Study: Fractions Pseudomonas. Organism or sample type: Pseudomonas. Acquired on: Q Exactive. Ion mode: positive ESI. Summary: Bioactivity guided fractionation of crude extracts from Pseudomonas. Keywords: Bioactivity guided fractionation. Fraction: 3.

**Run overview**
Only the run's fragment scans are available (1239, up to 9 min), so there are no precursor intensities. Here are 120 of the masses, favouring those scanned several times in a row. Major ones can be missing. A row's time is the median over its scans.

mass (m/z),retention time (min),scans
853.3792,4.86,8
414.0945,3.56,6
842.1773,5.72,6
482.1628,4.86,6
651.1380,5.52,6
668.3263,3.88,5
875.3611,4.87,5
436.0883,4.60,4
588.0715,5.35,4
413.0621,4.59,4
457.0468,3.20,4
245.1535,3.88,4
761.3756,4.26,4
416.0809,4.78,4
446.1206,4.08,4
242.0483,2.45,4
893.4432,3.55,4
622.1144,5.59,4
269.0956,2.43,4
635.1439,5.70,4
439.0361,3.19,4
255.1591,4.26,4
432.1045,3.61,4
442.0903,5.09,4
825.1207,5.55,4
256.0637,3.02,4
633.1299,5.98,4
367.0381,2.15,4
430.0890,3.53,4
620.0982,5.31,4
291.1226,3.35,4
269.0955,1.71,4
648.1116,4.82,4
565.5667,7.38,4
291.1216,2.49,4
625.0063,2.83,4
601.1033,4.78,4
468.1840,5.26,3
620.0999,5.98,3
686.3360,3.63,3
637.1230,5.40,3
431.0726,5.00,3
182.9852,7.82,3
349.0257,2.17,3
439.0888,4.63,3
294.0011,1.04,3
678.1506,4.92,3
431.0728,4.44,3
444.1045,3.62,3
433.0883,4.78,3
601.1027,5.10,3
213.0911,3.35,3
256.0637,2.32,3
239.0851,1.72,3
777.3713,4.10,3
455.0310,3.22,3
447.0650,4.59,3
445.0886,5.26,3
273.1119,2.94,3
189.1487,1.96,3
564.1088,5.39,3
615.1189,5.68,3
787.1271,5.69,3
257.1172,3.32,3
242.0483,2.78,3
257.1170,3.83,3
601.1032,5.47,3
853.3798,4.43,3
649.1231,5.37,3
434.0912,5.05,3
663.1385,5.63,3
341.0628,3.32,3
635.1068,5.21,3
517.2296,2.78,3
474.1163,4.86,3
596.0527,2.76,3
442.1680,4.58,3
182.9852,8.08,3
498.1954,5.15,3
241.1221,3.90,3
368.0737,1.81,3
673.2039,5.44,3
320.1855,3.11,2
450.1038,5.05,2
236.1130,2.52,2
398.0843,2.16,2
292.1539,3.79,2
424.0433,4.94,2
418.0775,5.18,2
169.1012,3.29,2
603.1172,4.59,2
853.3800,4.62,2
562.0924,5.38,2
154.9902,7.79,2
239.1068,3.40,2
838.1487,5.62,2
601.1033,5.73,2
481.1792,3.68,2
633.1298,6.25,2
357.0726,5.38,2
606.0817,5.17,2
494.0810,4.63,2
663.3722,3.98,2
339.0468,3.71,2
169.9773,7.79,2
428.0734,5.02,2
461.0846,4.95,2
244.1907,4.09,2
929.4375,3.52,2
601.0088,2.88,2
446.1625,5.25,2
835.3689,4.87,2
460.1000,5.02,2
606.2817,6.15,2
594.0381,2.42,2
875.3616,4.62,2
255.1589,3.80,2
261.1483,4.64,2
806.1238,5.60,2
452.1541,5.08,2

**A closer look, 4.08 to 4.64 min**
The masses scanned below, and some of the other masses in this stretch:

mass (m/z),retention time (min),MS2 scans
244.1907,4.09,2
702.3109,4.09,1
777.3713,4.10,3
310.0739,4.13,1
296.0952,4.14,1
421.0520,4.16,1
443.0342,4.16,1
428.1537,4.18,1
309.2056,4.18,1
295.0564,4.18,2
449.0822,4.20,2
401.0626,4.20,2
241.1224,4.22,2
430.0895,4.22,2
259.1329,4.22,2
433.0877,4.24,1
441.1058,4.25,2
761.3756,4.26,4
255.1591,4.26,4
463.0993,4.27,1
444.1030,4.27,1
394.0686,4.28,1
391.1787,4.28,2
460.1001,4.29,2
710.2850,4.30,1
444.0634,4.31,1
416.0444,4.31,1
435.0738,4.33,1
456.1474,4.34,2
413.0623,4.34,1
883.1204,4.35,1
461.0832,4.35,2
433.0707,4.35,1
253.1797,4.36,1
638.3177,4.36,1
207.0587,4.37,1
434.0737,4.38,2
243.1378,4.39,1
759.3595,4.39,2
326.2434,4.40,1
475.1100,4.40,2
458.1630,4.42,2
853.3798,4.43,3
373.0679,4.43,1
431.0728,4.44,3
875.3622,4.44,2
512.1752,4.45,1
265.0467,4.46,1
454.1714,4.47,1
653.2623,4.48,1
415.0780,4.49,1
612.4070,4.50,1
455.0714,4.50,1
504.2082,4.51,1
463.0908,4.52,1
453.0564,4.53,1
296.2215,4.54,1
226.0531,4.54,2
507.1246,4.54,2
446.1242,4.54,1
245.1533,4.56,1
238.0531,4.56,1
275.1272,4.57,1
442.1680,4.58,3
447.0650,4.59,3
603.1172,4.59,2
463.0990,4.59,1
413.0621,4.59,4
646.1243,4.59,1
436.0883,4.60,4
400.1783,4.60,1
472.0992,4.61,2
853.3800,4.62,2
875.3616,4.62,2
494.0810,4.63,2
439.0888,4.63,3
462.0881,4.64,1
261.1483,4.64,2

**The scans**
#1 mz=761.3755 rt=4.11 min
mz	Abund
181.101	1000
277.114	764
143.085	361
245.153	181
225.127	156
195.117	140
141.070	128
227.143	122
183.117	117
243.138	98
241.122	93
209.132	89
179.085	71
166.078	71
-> By mass alone: 143.085 C11H11+, 141.070 C11H9+. No confident formula. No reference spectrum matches.

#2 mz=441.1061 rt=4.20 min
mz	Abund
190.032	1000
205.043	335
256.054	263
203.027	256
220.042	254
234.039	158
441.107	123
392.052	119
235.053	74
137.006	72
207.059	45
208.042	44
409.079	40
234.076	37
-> Tentative formulas, best first: C21H21N4O3S2+ 0.14. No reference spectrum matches.

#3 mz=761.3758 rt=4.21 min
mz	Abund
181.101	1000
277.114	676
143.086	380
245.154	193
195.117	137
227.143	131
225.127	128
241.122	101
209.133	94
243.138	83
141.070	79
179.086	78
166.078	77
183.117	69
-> By mass alone: 143.086 C11H11+, 141.070 C11H9+. No confident formula. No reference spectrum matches.

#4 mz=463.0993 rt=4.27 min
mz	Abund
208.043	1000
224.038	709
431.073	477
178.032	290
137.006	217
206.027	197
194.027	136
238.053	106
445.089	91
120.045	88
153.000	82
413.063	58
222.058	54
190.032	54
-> Ion C21H23N2O6S2+, likely [M+H]+ of C21H22N2O6S2; structure open. Estimated probability 0.94. Likely class: Phenols.
Annotated peaks: 120.045 C7H6NO+; 137.006 C7H5OS+; 153.000 C7H5O2S+; 178.032 C9H8NOS+; 190.032 C10H8NOS+; 194.027 C9H8NO2S+; 206.027 C10H8NO2S+; 208.043 C10H10NO2S+; 222.058 C11H12NO2S+; 224.038 C10H10NO3S+; 238.053 C11H12NO3S+; 413.063 C20H17N2O4S2+; 431.073 C20H19N2O5S2+ (CH4O lost); 445.089 C21H21N2O5S2+ (H2O lost)

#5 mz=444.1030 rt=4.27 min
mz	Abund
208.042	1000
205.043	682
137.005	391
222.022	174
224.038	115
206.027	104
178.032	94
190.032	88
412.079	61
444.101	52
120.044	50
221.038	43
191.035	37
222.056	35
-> Ion C21H22N3O4S2+, likely [M+H]+ of C21H21N3O4S2; structure open. Estimated probability 0.94.
Annotated peaks: 120.044 C7H6NO+; 137.005 C7H5OS+; 178.032 C9H8NOS+; 190.032 C10H8NOS+; 205.043 C10H9N2OS+; 206.027 C10H8NO2S+; 208.042 C10H10NO2S+; 222.022 C10H8NO3S+; 224.038 C10H10NO3S+; 412.079 C20H18N3O3S2+ (CH4O lost); 444.101 C21H22N3O4S2+ (precursor)

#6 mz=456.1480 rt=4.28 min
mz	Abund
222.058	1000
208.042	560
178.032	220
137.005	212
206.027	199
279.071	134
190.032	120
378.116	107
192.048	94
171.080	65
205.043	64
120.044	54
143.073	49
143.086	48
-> Tentative formulas, best first: C24H26NO6S+ 0.74. Top candidate: [M+H]+ of C24H25NO6S. Assuming C24H26NO6S+: assigned ions: 378.116 C22H20NO3S+, 222.058 C11H12NO2S+, 208.042 C10H10NO2S+, 206.027 C10H8NO2S+, 192.048 C10H10NOS+, 190.032 C10H8NOS+, 178.032 C9H8NOS+, 171.080 C12H11O+, 143.086 C11H11+, 137.005 C7H5OS+, 120.044 C7H6NO+. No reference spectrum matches.

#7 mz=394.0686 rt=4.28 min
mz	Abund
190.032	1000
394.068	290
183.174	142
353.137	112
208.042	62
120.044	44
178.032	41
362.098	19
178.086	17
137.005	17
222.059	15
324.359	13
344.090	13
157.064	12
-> The ion is C20H16N3O2S2+. Possibly formed in the source. Estimated probability 0.94.
Annotated peaks: 120.044 C7H6NO+; 178.032 C9H8NOS+; 190.032 C10H8NOS+; 208.042 C10H10NO2S+; 394.068 C20H16N3O2S2+ (precursor)

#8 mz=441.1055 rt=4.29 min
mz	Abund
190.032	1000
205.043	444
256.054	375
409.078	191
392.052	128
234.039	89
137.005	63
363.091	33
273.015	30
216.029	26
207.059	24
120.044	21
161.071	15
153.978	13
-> Losses from the precursor: CH4O to 409.078. Tentative formulas, best first: C21H21N4O3S2+ 0.19. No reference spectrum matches.

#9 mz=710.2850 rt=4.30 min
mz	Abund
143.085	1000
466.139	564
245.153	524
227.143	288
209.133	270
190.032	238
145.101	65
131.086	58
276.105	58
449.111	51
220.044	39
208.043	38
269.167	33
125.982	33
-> By mass alone: 145.101 C11H13+, 143.085 C11H11+, 131.086 C10H11+. No confident formula. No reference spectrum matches.

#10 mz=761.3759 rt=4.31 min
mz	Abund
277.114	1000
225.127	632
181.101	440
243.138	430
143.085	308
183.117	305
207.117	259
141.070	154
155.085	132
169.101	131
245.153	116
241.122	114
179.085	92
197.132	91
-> By mass alone: 169.101 C13H13+, 155.085 C12H11+, 143.085 C11H11+, 141.070 C11H9+. No confident formula. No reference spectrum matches.

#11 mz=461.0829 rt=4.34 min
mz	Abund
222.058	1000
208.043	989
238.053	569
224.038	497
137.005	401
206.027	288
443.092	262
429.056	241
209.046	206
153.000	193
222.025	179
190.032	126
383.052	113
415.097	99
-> Losses from the precursor: CH4O to 429.056. Tentative formulas, best first: C21H21N2O6S2+ 0.14. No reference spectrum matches.

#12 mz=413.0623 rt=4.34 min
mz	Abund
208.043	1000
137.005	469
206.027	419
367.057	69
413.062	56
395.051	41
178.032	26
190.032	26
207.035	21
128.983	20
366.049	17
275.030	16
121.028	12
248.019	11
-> Likely iron adduct ion: FeC12H23NO11+. Estimated probability 0.50.

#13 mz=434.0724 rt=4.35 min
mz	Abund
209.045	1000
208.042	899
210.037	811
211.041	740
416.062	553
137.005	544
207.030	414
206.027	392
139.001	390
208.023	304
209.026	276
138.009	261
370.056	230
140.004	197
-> Losses from the precursor: H2O to 416.062, CH2O2 + H2O to 370.056. No confident formula. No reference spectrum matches.

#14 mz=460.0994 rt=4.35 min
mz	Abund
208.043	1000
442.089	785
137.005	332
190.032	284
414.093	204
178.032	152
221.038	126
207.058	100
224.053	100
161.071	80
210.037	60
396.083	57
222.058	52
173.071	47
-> Ion C21H22N3O5S2+, likely [M+H]+ of C21H21N3O5S2; structure open. Estimated probability 0.94.
Annotated peaks: 137.005 C7H5OS+; 161.071 C9H9N2O+; 173.071 C10H9N2O+; 178.032 C9H8NOS+; 190.032 C10H8NOS+; 207.058 C10H11N2OS+; 208.043 C10H10NO2S+; 222.058 C11H12NO2S+; 224.053 C14H10NS+; 396.083 C20H18N3O2S2+ (CH2O2 + H2O lost); 414.093 C20H20N3O3S2+ (CH2O2 lost); 442.089 C21H20N3O4S2+ (H2O lost)

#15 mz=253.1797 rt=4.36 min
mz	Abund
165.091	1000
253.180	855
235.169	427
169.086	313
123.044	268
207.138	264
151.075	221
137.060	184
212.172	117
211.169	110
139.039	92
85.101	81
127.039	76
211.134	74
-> Ion C15H25O3+, likely [M+H]+ of C15H24O3; structure open. Estimated probability 0.97.
Annotated peaks: 85.101 C6H13+; 123.044 C7H7O2+; 127.039 C6H7O3+; 137.060 C8H9O2+; 139.039 C7H7O3+; 151.075 C9H11O2+; 165.091 C10H13O2+ (C5H12O lost); 169.086 C9H13O3+ (C6H12 lost); 207.138 C13H19O2+ (C2H6O lost); 211.134 C12H19O3+ (C3H6 lost); 211.169 C13H23O2+ (C2H2O lost); 235.169 C15H23O2+ (H2O lost); 253.180 C15H25O3+ (precursor)

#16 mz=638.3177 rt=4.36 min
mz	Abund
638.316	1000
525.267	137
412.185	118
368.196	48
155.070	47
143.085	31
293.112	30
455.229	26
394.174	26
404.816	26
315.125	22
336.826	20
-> By mass alone: 155.070 C8H11O3+, 143.085 C11H11+. No confident formula. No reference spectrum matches.

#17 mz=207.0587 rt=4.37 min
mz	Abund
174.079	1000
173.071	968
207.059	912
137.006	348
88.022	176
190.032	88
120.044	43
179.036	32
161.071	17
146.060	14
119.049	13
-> Ion C10H11N2OS+, likely [M+H]+ of C10H10N2OS; structure open. Estimated probability 0.95.
Annotated peaks: 88.022 C3H6NS+; 120.044 C7H6NO+ (C3H5NS lost); 137.006 C7H5OS+ (C3H6N2 lost); 173.071 C10H9N2O+ (H2S lost); 174.079 C10H10N2O+•; 190.032 C10H8NOS+ (NH3 lost); 207.059 C10H11N2OS+ (precursor)

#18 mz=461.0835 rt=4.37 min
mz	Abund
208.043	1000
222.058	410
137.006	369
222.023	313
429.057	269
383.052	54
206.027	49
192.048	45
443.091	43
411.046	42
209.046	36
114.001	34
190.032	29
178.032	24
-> Losses from the precursor: CH4O to 429.057. Tentative formulas, best first: C21H21N2O6S2+ 0.18. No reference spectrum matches.

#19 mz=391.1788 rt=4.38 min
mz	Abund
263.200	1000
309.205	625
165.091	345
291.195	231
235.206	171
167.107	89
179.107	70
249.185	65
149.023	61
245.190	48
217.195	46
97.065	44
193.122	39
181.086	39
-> Tentative formulas, best first: C18H31O7S+ 0.14. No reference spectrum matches.

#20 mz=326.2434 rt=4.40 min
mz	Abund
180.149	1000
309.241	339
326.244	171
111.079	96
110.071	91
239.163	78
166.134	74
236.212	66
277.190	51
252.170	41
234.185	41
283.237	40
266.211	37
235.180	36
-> Ion C17H32N3O3+, likely [M+H]+ of C17H31N3O3; structure open. Estimated probability 0.75.
Annotated peaks: 110.071 C5H8N3+; 166.134 C9H16N3+; 180.149 C10H18N3+; 234.185 C15H24NO+ (C2H8N2O2 lost); 236.212 C14H26N3+ (C3H6O3 lost); 252.170 C13H22N3O2+ (C4H10O lost); 277.190 C16H25N2O2+; 283.237 C16H31N2O2+ (HNCO lost); 309.241 C17H31N3O2+•; 326.244 C17H32N3O3+ (precursor)

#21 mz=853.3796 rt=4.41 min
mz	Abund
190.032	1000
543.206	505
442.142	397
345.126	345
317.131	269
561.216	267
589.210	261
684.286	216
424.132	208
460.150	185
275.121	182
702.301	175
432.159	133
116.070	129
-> By mass alone: 116.070 C5H10NO2+. No confident formula. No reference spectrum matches.

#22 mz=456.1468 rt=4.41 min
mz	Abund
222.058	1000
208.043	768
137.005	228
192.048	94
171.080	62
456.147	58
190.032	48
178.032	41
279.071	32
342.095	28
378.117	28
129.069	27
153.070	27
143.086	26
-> Tentative formulas, best first: C24H26NO6S+ 0.82. Top candidate: [M+H]+ of C24H25NO6S. Assuming C24H26NO6S+: fragment formulas: 222.058 C11H12NO2S+, 208.043 C10H10NO2S+, 192.048 C10H10NOS+, 190.032 C10H8NOS+, 178.032 C9H8NOS+, 171.080 C12H11O+, 137.005 C7H5OS+. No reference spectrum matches.

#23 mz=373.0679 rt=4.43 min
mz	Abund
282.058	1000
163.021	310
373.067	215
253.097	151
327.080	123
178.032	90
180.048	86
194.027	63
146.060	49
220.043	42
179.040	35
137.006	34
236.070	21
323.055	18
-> Tentative formulas, best first: C18H17N2O3S2+ 0.64. Top candidate: [M+H]+ of C18H16N2O3S2. Assuming C18H17N2O3S2+: fragments: 327.080 C17H15N2O3S+, 282.058 C16H12NO2S+, 253.097 C15H13N2O2+, 220.043 C11H10NO2S+, 194.027 C9H8NO2S+, 180.048 C9H10NOS+, 178.032 C9H8NOS+, 163.021 C9H7OS+, 146.060 C9H8NO+. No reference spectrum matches.

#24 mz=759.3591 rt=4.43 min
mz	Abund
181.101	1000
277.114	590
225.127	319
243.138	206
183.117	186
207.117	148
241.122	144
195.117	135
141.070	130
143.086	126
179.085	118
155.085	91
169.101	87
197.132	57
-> By mass alone: 169.101 C13H13+, 155.085 C12H11+, 143.086 C11H11+, 141.070 C11H9+. No confident formula. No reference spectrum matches.

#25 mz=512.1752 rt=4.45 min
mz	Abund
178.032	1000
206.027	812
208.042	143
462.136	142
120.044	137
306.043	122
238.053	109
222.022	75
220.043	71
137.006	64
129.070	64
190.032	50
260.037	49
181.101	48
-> By mass alone: 129.070 C10H9+. Tentative formulas, best first: C27H30NO7S+ 0.19. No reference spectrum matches.

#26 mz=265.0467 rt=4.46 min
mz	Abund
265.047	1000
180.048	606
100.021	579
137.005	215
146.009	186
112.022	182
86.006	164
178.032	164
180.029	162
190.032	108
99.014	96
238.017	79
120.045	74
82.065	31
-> Ion C12H13N2OS2+, likely [M+H]+ of C12H12N2OS2; structure open. Estimated probability 0.98. Likely class: Phenols.
Candidates for C12H12N2OS2 [M+H]+, with the chance of each: Oc1ccccc1C1=NC(C2N=CCS2)CS1 (in silico), p=15%; not listed, p=85%
Annotated peaks: 82.065 C5H8N+; 86.006 C3H4NS+; 100.021 C4H6NS+; 112.022 C5H6NS+; 120.045 C7H6NO+; 137.005 C7H5OS+; 146.009 C5H8NS2+; 178.032 C9H8NOS+ (C3H5NS lost); 180.048 C9H10NOS+ (C3H3NS lost); 190.032 C10H8NOS+ (C2H5NS lost); 265.047 C12H13N2OS2+ (precursor)

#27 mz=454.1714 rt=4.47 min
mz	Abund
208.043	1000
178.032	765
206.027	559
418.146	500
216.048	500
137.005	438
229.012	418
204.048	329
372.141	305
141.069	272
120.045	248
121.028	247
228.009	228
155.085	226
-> By mass alone: 155.085 C12H11+, 141.069 C11H9+. Tentative formulas, best first: C22H32NO5S2+ 0.26. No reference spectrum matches.

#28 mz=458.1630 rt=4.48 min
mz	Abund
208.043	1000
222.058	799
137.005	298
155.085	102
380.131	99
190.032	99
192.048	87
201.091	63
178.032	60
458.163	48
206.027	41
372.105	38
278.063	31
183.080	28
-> Ion C24H28NO6S+, likely [M+H]+ of C24H27NO6S; structure open. Estimated probability 0.95. Likely class: Benzene and substituted derivatives.
Annotated peaks: 137.005 C7H5OS+; 155.085 C12H11+; 178.032 C9H8NOS+; 190.032 C10H8NOS+; 192.048 C10H10NOS+; 201.091 C13H13O2+; 206.027 C10H8NO2S+; 208.043 C10H10NO2S+; 222.058 C11H12NO2S+; 380.131 C22H22NO3S+ (C2H6O3 lost); 458.163 C24H28NO6S+ (precursor)

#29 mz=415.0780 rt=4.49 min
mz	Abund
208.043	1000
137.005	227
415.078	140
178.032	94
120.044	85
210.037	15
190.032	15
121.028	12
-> Tentative composition C20H19N2O4S2+. Estimated probability 0.77.
Annotated peaks: 120.044 C7H6NO+; 137.005 C7H5OS+; 178.032 C9H8NOS+; 208.043 C10H10NO2S+; 415.078 C20H19N2O4S2+ (precursor)

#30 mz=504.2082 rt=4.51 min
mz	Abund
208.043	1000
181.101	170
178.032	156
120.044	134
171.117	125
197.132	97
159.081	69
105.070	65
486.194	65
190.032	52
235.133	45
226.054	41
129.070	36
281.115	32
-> By mass alone: 171.117 C13H15+, 105.070 C8H9+. No confident formula. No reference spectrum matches.

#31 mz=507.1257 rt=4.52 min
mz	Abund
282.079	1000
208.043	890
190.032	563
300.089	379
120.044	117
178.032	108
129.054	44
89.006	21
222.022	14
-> Tentative formulas, best first: C23H27N2O7S2+ 0.24. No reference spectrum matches.

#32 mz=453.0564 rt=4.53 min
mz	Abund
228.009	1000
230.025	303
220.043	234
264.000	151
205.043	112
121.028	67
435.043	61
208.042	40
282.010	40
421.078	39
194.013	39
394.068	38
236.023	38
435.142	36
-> Ion C20H18N2NaO5S2+, likely [M+Na]+ of C20H18N2O5S2; structure open. This ion alone may not settle the call. Estimated probability 0.79.
Annotated peaks: 121.028 C7H5O2+; 208.042 C10H10NO2S+; 228.009 C10H7NNaO2S+; 264.000 C8H10NO5S2+; 435.043 C20H16N2NaO4S2+ (H2O lost)

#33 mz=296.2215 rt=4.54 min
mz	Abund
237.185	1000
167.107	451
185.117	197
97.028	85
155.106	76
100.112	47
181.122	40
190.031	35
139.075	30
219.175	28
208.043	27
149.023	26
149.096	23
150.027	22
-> The ion is C17H30NO3+. Estimated probability 0.94.
Annotated peaks: 97.028 C5H5O2+; 100.112 C6H14N+; 155.106 C9H15O2+; 167.107 C10H15O2+; 181.122 C11H17O2+; 185.117 C10H17O3+; 237.185 C15H25O2+ (C2H5NO lost)

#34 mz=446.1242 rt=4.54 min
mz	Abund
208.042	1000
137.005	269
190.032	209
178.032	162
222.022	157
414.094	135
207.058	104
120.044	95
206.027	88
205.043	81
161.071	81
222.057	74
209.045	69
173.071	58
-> Tentative formulas, best first: C17H24N3O9S+ 0.15. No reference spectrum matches.

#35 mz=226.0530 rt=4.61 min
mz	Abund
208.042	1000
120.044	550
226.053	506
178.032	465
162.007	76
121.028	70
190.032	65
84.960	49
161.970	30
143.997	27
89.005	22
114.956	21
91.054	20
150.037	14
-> Ion C10H12NO3S+, likely [M+H]+ of C10H11NO3S; structure open. Estimated probability 0.95.
Candidates for C10H11NO3S [M+H]+, with the chance of each: OCC1N=C(c2ccccc2O)SC1O (in silico), p=5%; Oc1ccccc1C1=NC(C(O)O)CS1 (in silico), p=4%; OCC1(O)CSC(c2ccccc2O)=N1 (in silico), p=3%; not listed, p=88%
Annotated peaks: 120.044 C7H6NO+; 121.028 C7H5O2+; 178.032 C9H8NOS+ (CH4O2 lost); 190.032 C10H8NOS+ (2 H2O lost); 208.042 C10H10NO2S+ (H2O lost); 226.053 C10H12NO3S+ (precursor)

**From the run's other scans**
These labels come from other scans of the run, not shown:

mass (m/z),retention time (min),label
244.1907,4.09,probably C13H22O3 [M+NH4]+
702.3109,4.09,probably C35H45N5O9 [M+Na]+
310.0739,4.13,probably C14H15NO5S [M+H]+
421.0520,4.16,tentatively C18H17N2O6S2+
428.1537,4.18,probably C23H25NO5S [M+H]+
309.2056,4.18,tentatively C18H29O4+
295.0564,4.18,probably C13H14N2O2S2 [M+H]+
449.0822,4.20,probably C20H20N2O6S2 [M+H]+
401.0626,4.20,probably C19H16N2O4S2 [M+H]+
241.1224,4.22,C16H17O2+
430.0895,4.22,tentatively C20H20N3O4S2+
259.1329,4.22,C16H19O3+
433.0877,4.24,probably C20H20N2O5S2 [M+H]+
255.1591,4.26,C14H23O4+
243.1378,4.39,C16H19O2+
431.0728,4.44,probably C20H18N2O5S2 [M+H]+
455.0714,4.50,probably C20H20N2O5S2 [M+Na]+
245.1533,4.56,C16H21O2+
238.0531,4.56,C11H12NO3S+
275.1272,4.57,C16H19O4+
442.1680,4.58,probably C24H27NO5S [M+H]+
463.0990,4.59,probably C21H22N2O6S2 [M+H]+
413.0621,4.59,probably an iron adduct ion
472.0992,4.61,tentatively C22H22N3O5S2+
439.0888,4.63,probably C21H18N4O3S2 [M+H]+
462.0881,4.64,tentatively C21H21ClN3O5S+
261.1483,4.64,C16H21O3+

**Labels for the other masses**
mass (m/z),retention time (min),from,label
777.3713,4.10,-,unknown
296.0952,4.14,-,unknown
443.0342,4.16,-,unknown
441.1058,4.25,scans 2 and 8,unknown
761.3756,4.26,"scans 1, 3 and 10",unknown
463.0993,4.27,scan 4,probably C21H22N2O6S2 [M+H]+
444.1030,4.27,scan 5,probably C21H21N3O4S2 [M+H]+
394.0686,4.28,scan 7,probably C20H16N3O2S2+
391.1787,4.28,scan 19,unknown
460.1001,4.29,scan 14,probably C21H21N3O5S2 [M+H]+
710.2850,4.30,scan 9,unknown
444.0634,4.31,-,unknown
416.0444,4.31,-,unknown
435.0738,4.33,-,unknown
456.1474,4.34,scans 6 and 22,unknown
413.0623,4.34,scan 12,probably an iron adduct ion
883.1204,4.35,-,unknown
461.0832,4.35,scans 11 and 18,unknown
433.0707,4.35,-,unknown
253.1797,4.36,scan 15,probably C15H24O3 [M+H]+
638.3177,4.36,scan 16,unknown
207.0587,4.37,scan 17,probably C10H10N2OS [M+H]+
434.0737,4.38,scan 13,unknown
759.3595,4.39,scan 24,unknown
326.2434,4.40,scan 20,probably C17H31N3O3 [M+H]+
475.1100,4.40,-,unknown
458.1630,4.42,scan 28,probably C24H27NO6S [M+H]+
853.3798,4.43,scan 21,unknown
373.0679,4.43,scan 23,unknown
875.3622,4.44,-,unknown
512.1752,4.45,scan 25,unknown
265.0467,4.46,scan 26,probably C12H12N2OS2 [M+H]+
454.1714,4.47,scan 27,unknown
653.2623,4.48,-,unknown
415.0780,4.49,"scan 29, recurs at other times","tentatively C20H19N2O4S2+ (perhaps background, or a peak's tail)"
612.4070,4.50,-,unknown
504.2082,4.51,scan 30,unknown
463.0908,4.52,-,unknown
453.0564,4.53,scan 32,probably C20H18N2O5S2 [M+Na]+
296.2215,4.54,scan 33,C17H30NO3+
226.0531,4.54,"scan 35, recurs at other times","probably C10H11NO3S [M+H]+ (perhaps background, or a peak's tail)"
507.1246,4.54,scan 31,unknown
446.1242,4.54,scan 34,unknown
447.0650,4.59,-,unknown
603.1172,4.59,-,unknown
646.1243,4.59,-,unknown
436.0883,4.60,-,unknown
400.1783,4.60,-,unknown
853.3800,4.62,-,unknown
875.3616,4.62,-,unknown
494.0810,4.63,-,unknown